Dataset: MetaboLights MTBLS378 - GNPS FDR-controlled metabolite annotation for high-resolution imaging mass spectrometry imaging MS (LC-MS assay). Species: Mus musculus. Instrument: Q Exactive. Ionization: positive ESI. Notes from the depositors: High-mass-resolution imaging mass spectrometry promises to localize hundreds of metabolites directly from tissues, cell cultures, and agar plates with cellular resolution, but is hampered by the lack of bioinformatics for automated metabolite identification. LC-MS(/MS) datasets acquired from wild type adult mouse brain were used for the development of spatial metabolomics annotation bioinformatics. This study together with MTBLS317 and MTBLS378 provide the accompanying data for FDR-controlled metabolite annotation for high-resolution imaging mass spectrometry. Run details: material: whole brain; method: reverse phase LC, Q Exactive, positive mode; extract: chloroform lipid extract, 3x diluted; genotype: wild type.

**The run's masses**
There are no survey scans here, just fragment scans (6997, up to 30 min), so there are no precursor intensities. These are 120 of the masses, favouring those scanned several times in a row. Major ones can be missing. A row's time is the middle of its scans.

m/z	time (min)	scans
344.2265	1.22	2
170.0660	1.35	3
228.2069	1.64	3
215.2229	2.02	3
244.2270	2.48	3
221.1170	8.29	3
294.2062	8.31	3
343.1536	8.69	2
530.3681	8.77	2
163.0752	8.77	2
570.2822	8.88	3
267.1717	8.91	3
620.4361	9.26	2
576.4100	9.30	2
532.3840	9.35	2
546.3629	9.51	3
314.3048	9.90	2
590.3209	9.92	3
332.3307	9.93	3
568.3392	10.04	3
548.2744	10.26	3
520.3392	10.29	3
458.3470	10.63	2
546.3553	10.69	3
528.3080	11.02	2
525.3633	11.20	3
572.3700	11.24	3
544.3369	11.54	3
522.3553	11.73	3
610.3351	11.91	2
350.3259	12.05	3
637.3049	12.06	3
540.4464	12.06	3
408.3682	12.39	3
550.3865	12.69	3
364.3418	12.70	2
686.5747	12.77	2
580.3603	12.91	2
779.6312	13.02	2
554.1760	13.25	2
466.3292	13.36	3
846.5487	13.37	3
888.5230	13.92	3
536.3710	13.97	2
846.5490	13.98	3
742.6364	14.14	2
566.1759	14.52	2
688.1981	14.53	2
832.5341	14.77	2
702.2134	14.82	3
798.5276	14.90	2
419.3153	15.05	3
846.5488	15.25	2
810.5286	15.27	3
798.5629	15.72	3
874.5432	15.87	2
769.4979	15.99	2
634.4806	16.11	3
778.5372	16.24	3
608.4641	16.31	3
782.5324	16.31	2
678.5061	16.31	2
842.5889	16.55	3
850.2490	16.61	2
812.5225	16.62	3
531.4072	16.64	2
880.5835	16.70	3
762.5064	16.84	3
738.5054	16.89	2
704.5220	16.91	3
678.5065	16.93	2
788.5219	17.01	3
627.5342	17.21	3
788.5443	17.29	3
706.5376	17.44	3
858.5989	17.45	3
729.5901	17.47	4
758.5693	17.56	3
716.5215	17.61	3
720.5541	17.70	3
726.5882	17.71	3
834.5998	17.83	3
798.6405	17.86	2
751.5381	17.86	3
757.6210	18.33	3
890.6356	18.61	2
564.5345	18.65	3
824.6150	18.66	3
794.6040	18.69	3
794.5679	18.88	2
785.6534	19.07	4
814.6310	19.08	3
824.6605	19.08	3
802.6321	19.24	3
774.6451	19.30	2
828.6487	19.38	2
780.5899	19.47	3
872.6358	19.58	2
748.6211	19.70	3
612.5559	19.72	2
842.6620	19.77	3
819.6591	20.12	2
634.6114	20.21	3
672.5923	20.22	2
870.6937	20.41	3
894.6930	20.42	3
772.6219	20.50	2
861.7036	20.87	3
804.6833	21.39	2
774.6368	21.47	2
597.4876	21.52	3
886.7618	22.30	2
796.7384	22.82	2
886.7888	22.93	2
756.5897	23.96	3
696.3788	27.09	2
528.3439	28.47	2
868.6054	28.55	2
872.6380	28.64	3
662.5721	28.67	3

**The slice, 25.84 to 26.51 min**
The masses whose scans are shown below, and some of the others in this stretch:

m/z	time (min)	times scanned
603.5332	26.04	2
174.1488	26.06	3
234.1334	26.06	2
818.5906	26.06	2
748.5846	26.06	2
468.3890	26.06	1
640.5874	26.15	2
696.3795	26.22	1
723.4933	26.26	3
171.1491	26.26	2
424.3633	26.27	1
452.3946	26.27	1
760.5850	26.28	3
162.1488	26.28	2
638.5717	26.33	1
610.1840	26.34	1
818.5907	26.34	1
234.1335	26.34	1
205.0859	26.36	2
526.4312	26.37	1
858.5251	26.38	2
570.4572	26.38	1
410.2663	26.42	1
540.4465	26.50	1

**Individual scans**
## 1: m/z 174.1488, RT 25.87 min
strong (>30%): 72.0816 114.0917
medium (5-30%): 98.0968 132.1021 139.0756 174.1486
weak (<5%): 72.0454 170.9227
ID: Likely formula C9H19NO2 ([M+H]+, ion C9H20NO2+). Estimated probability 0.98.
Chance of each structure for C9H19NO2 [M+H]+:
  CC(=O)CC(C)NC(C)(C)CO (in silico), p=14%
  other, p=86%
Assigned peaks:
  72.0816 C4H10N+
  98.0968 C6H12N+ (C3H8O2 lost)
  114.0917 C6H12NO+ (C3H8O lost)
  132.1021 C6H14NO2+ (C3H6 lost)
  174.1486 C9H20NO2+ (precursor)

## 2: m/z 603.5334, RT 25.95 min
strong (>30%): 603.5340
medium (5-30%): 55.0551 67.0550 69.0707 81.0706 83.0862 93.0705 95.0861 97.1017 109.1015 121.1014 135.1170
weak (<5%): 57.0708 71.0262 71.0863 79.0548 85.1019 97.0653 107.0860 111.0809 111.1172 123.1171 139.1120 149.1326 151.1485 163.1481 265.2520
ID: Likely formula C39H72O5 ([M+H-H2O]+, ion C39H71O4+). Estimated probability 0.95. Likely class: Glycerolipids.
Assigned peaks:
  55.0551 C4H7+
  57.0708 C4H9+
  67.0550 C5H7+
  69.0707 C5H9+
  71.0863 C5H11+
  79.0548 C6H7+
  81.0706 C6H9+
  83.0862 C6H11+
  85.1019 C6H13+
  93.0705 C7H9+
  95.0861 C7H11+
  97.1017 C7H13+
  107.0860 C8H11+
  109.1015 C8H13+
  111.0809 C7H11O+
  111.1172 C8H15+
  121.1014 C9H13+
  123.1171 C9H15+
  135.1170 C10H15+
  149.1326 C11H17+
  603.5340 C39H71O4+ (precursor)

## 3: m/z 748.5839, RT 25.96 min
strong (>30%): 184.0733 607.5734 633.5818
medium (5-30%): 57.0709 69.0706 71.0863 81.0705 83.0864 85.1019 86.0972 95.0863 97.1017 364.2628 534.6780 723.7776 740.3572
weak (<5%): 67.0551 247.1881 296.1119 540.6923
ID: [M+H]+ of PC 33:0, C41H82NO8P (rule-based lipid annotation).
Assigned peaks:
  57.0709 C4H9+
  67.0551 C5H7+
  69.0706 C5H9+
  71.0863 C5H11+
  81.0705 C6H9+
  83.0864 C6H11+
  85.1019 C6H13+
  86.0972 C5H12N+
  95.0863 C7H11+
  97.1017 C7H13+
  364.2628 C18H39NO4P+

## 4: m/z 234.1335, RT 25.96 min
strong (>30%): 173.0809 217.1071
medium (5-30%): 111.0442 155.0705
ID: The ion is C10H20NO5+. Estimated probability 1.00.
Assigned peaks:
  111.0442 C6H7O2+
  155.0705 C8H11O3+
  173.0809 C8H13O4+ (C2H7NO lost)
  217.1071 C10H17O5+ (NH3 lost)

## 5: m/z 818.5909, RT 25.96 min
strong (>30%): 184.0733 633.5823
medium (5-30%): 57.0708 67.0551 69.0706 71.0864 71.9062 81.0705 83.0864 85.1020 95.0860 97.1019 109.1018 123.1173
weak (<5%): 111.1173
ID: phosphatidylserine; PS 38:1; C44H84NO10P; [M+H]+.
Assigned peaks:
  57.0708 C4H9+
  67.0551 C5H7+
  69.0706 C5H9+
  71.0864 C5H11+
  81.0705 C6H9+
  83.0864 C6H11+
  85.1020 C6H13+
  95.0860 C7H11+
  97.1019 C7H13+
  109.1018 C8H13+
  123.1173 C9H15+
  633.5823 C41H77O4+

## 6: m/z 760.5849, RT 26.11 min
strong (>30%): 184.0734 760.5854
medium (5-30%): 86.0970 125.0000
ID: Likely formula C42H82NO8P ([M+H]+, ion C42H83NO8P+). Estimated probability 0.94. Likely class: Glycerophospholipids.
Assigned peaks:
  86.0970 C5H12N+
  125.0000 C2H6O4P+
  760.5854 C42H83NO8P+ (precursor)

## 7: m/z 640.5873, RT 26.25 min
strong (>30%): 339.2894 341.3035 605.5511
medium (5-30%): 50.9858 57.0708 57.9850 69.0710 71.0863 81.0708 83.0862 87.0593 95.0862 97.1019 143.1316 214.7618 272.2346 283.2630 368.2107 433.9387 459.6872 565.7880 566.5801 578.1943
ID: Likely formula C39H74O5 ([M+NH4]+, ion C39H78NO5+). Estimated probability 0.95. Likely class: Glycerolipids.
Assigned peaks:
  57.0708 C4H9+
  69.0710 C5H9+
  71.0863 C5H11+
  81.0708 C6H9+
  83.0862 C6H11+
  95.0862 C7H11+
  97.1019 C7H13+
  339.2894 C21H39O3+
  605.5511 C39H73O4+ (H2O + NH3 lost)

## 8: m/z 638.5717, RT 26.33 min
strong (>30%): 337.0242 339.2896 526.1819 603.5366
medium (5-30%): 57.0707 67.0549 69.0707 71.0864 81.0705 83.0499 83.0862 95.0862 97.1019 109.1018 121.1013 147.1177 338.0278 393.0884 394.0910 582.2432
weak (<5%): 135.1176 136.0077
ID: [M+NH4]+ of DG 18:1_18:1, C39H72O5 (rule-based lipid annotation).
Assigned peaks:
  57.0707 C4H9+
  67.0549 C5H7+
  69.0707 C5H9+
  71.0864 C5H11+
  81.0705 C6H9+
  83.0499 C5H7O+
  83.0862 C6H11+
  95.0862 C7H11+
  97.1019 C7H13+
  109.1018 C8H13+
  121.1013 C9H13+
  135.1176 C10H15+
  147.1177 C11H15+
  339.2896 C21H39O3+
  603.5366 C39H71O4+ (H2O + NH3 lost)

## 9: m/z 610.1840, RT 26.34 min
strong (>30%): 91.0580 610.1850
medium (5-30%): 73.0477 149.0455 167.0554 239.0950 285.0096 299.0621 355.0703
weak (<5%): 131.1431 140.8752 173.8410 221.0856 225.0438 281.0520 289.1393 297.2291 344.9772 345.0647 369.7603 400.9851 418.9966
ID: Likely siloxane background ion. Estimated probability 0.95.

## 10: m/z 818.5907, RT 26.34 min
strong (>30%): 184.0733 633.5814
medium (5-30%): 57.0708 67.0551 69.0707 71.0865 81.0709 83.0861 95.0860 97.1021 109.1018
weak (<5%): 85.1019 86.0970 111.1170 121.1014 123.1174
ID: PS 38:1, C44H84NO10P, [M+H]+; phosphatidylserine by its class-specific fragments.
Assigned peaks:
  57.0708 C4H9+
  67.0551 C5H7+
  69.0707 C5H9+
  71.0865 C5H11+
  81.0709 C6H9+
  83.0861 C6H11+
  85.1019 C6H13+
  95.0860 C7H11+
  97.1021 C7H13+
  109.1018 C8H13+

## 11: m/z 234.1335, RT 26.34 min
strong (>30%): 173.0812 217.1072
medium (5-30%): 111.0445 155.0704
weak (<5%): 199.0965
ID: The ion is C10H20NO5+. Estimated probability 1.00.
Assigned peaks:
  111.0445 C6H7O2+
  155.0704 C8H11O3+
  173.0812 C8H13O4+ (C2H7NO lost)
  217.1072 C10H17O5+ (NH3 lost)

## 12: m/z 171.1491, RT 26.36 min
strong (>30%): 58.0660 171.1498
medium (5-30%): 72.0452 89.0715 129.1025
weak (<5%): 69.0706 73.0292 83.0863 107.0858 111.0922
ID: The ion is C9H19N2O+. Estimated probability 1.00.
Chance of each structure for C9H18N2O [M+H]+:
  3-Cyclohexyl-1,1-dimethylurea, CN(C)C(=O)NC1CCCCC1, p=11%
  other, p=89%
Assigned peaks:
  58.0660 C3H8N+
  72.0452 C3H6NO+ (C6H13N lost)
  83.0863 C6H11+ (C3H8N2O lost)
  89.0715 C3H9N2O+ (C6H10 lost)
  111.0922 C6H11N2+ (C3H8O lost)
  129.1025 C6H13N2O+ (C3H6 lost)
  171.1498 C9H19N2O+ (precursor)

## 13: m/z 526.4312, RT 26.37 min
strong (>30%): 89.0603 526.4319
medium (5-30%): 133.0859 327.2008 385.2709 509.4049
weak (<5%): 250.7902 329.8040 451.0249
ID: Likely formula C27H56O8 ([M+NH4]+, ion C27H60NO8+). Estimated probability 0.94. Likely class: Organooxygen compounds.
Chance of each structure for C27H56O8 [M+NH4]+:
  CCCCCCCCCCCCCOCCOCCOCCOCCOCCOCCOCCO, p=19%
  CCCCCCCCCCCC(C)OCCOCCOCCOCCOCCOCCOCCO (in silico), p=10%
  other, p=71%
Assigned peaks:
  509.4049 C27H57O8+ (NH3 lost)
  526.4319 C27H60NO8+ (precursor)

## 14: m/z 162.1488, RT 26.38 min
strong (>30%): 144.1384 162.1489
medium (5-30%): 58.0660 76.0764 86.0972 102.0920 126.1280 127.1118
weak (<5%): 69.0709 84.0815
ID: The ion is C8H20NO2+. Estimated probability 0.99.
Assigned peaks:
  58.0660 C3H8N+
  76.0764 C3H10NO+ (C5H10O lost)
  84.0815 C5H10N+
  86.0972 C5H12N+ (C3H8O2 lost)
  102.0920 C5H12NO+ (C3H8O lost)
  126.1280 C8H16N+ (2 H2O lost)
  127.1118 C8H15O+ (H2O + NH3 lost)
  144.1384 C8H18NO+ (H2O lost)
  162.1489 C8H20NO2+ (precursor)

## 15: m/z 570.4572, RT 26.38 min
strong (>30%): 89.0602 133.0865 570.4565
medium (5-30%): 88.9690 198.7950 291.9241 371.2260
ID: Likely formula C29H60O9 ([M+NH4]+, ion C29H64NO9+). Estimated probability 0.93. Likely class: Organooxygen compounds.
Chance of each structure for C29H60O9 [M+NH4]+:
  CCCCCCCCCCCC(C)OCCOCCOCCOCCOCCOCCOCCOCCO, p=26%
  CCCCCCCCCCCCCOCCOCCOCCOCCOCCOCCOCCOCCO, p=14%
  CCCCCCCCCCC(CC)OCCOCCOCCOCCOCCOCCOCCOCCO (in silico), p=4%
  CCCCCCC(CCCCCC)OCCOCCOCCOCCOCCOCCOCCOCCO (in silico), p=3%
  other, p=53%
Assigned peaks:
  89.0602 C4H9O2+
  133.0865 C6H13O3+
  570.4565 C29H64NO9+ (precursor)

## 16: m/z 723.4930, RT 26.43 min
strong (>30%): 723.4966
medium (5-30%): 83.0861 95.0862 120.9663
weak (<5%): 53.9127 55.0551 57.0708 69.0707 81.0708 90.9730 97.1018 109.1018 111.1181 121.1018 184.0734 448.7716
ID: Best ion formula, uncertain: C39H73NaO8P+. Estimated probability 0.80. Likely class: Glycerophospholipids.
Assigned peaks:
  55.0551 C4H7+
  57.0708 C4H9+
  69.0707 C5H9+
  81.0708 C6H9+
  83.0861 C6H11+
  95.0862 C7H11+
  97.1018 C7H13+
  109.1018 C8H13+
  111.1181 C8H15+
  121.1018 C9H13+
  723.4966 C39H73NaO8P+ (precursor)

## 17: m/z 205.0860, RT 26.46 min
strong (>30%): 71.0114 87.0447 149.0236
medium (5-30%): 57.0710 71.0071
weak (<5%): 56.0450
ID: Tentatively Monobutyl phthalate, CCCCOC(=O)c1ccccc1C(=O)O or a related isomer (C12H14O4, [M+H-H2O]+). Estimated probability 0.58.
Chance of each structure for C12H14O4 [M+H-H2O]+:
  Monobutyl phthalate, CCCCOC(=O)c1ccccc1C(=O)O, p=27%
  Diethyl phthalate, CCOC(=O)c1ccccc1C(=O)OCC, p=10%
  other, p=63%
Assigned peaks:
  57.0710 C4H9+
  87.0447 C4H7O2+
  149.0236 C8H5O3+ (C4H8 lost)

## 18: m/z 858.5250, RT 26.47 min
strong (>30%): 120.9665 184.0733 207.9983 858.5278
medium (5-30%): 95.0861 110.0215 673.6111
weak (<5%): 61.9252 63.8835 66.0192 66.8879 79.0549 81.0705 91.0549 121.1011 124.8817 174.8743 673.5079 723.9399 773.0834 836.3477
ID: Likely formula C46H78NO10P ([M+Na]+, ion C46H78NNaO10P+). Estimated probability 0.90. Likely class: Glycerophospholipids.
Assigned peaks:
  79.0549 C6H7+
  81.0705 C6H9+
  95.0861 C7H11+
  110.0215 C3H5NNaO2+
  121.1011 C9H13+
  207.9983 C3H8NNaO6P+
  673.5079 C41H69O7+
  858.5278 C46H78NNaO10P+ (precursor)

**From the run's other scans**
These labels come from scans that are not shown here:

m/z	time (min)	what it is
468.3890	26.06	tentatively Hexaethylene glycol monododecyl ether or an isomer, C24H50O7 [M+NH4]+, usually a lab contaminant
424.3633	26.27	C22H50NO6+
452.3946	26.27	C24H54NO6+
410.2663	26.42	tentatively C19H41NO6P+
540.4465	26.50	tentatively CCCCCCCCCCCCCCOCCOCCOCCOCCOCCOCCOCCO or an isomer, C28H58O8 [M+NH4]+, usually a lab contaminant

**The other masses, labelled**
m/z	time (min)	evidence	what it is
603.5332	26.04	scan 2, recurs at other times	probably C39H72O5 [M+H-H2O]+ (perhaps background, or a peak's tail)
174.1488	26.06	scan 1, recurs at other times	probably C9H19NO2 [M+H]+ (perhaps background, or a peak's tail)
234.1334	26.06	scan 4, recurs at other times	C10H20NO5+ (perhaps background, or a peak's tail)
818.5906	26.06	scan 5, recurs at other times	PS 38:1, C44H84NO10P [M+H]+ (perhaps background, or a peak's tail)
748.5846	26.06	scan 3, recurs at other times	PC 33:0, C41H82NO8P [M+H]+ (perhaps background, or a peak's tail)
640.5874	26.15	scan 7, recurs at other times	probably C39H74O5 [M+NH4]+ (perhaps background, or a peak's tail)
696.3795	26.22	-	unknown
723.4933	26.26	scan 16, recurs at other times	tentatively C39H73NaO8P+ (perhaps background, or a peak's tail)
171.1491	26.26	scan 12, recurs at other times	C9H19N2O+ (perhaps background, or a peak's tail)
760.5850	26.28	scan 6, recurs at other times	probably C42H82NO8P [M+H]+ (perhaps background, or a peak's tail)
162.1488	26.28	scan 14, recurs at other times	C8H20NO2+ (perhaps background, or a peak's tail)
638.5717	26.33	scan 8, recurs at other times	DG 18:1_18:1, C39H72O5 [M+NH4]+ (perhaps background, or a peak's tail)
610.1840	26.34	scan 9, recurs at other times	probably a siloxane background ion (perhaps background, or a peak's tail)
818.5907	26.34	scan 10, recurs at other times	PS 38:1, C44H84NO10P [M+H]+ (perhaps background, or a peak's tail)
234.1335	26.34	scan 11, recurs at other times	C10H20NO5+ (perhaps background, or a peak's tail)
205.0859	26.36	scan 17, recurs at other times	tentatively Monobutyl phthalate or an isomer, C12H14O4 [M+H-H2O]+, usually a lab contaminant (perhaps background, or a peak's tail)
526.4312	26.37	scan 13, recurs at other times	probably C27H56O8 [M+NH4]+ (perhaps background, or a peak's tail)
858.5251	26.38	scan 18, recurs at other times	probably C46H78NO10P [M+Na]+ (perhaps background, or a peak's tail)
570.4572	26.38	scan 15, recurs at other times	probably C29H60O9 [M+NH4]+ (perhaps background, or a peak's tail)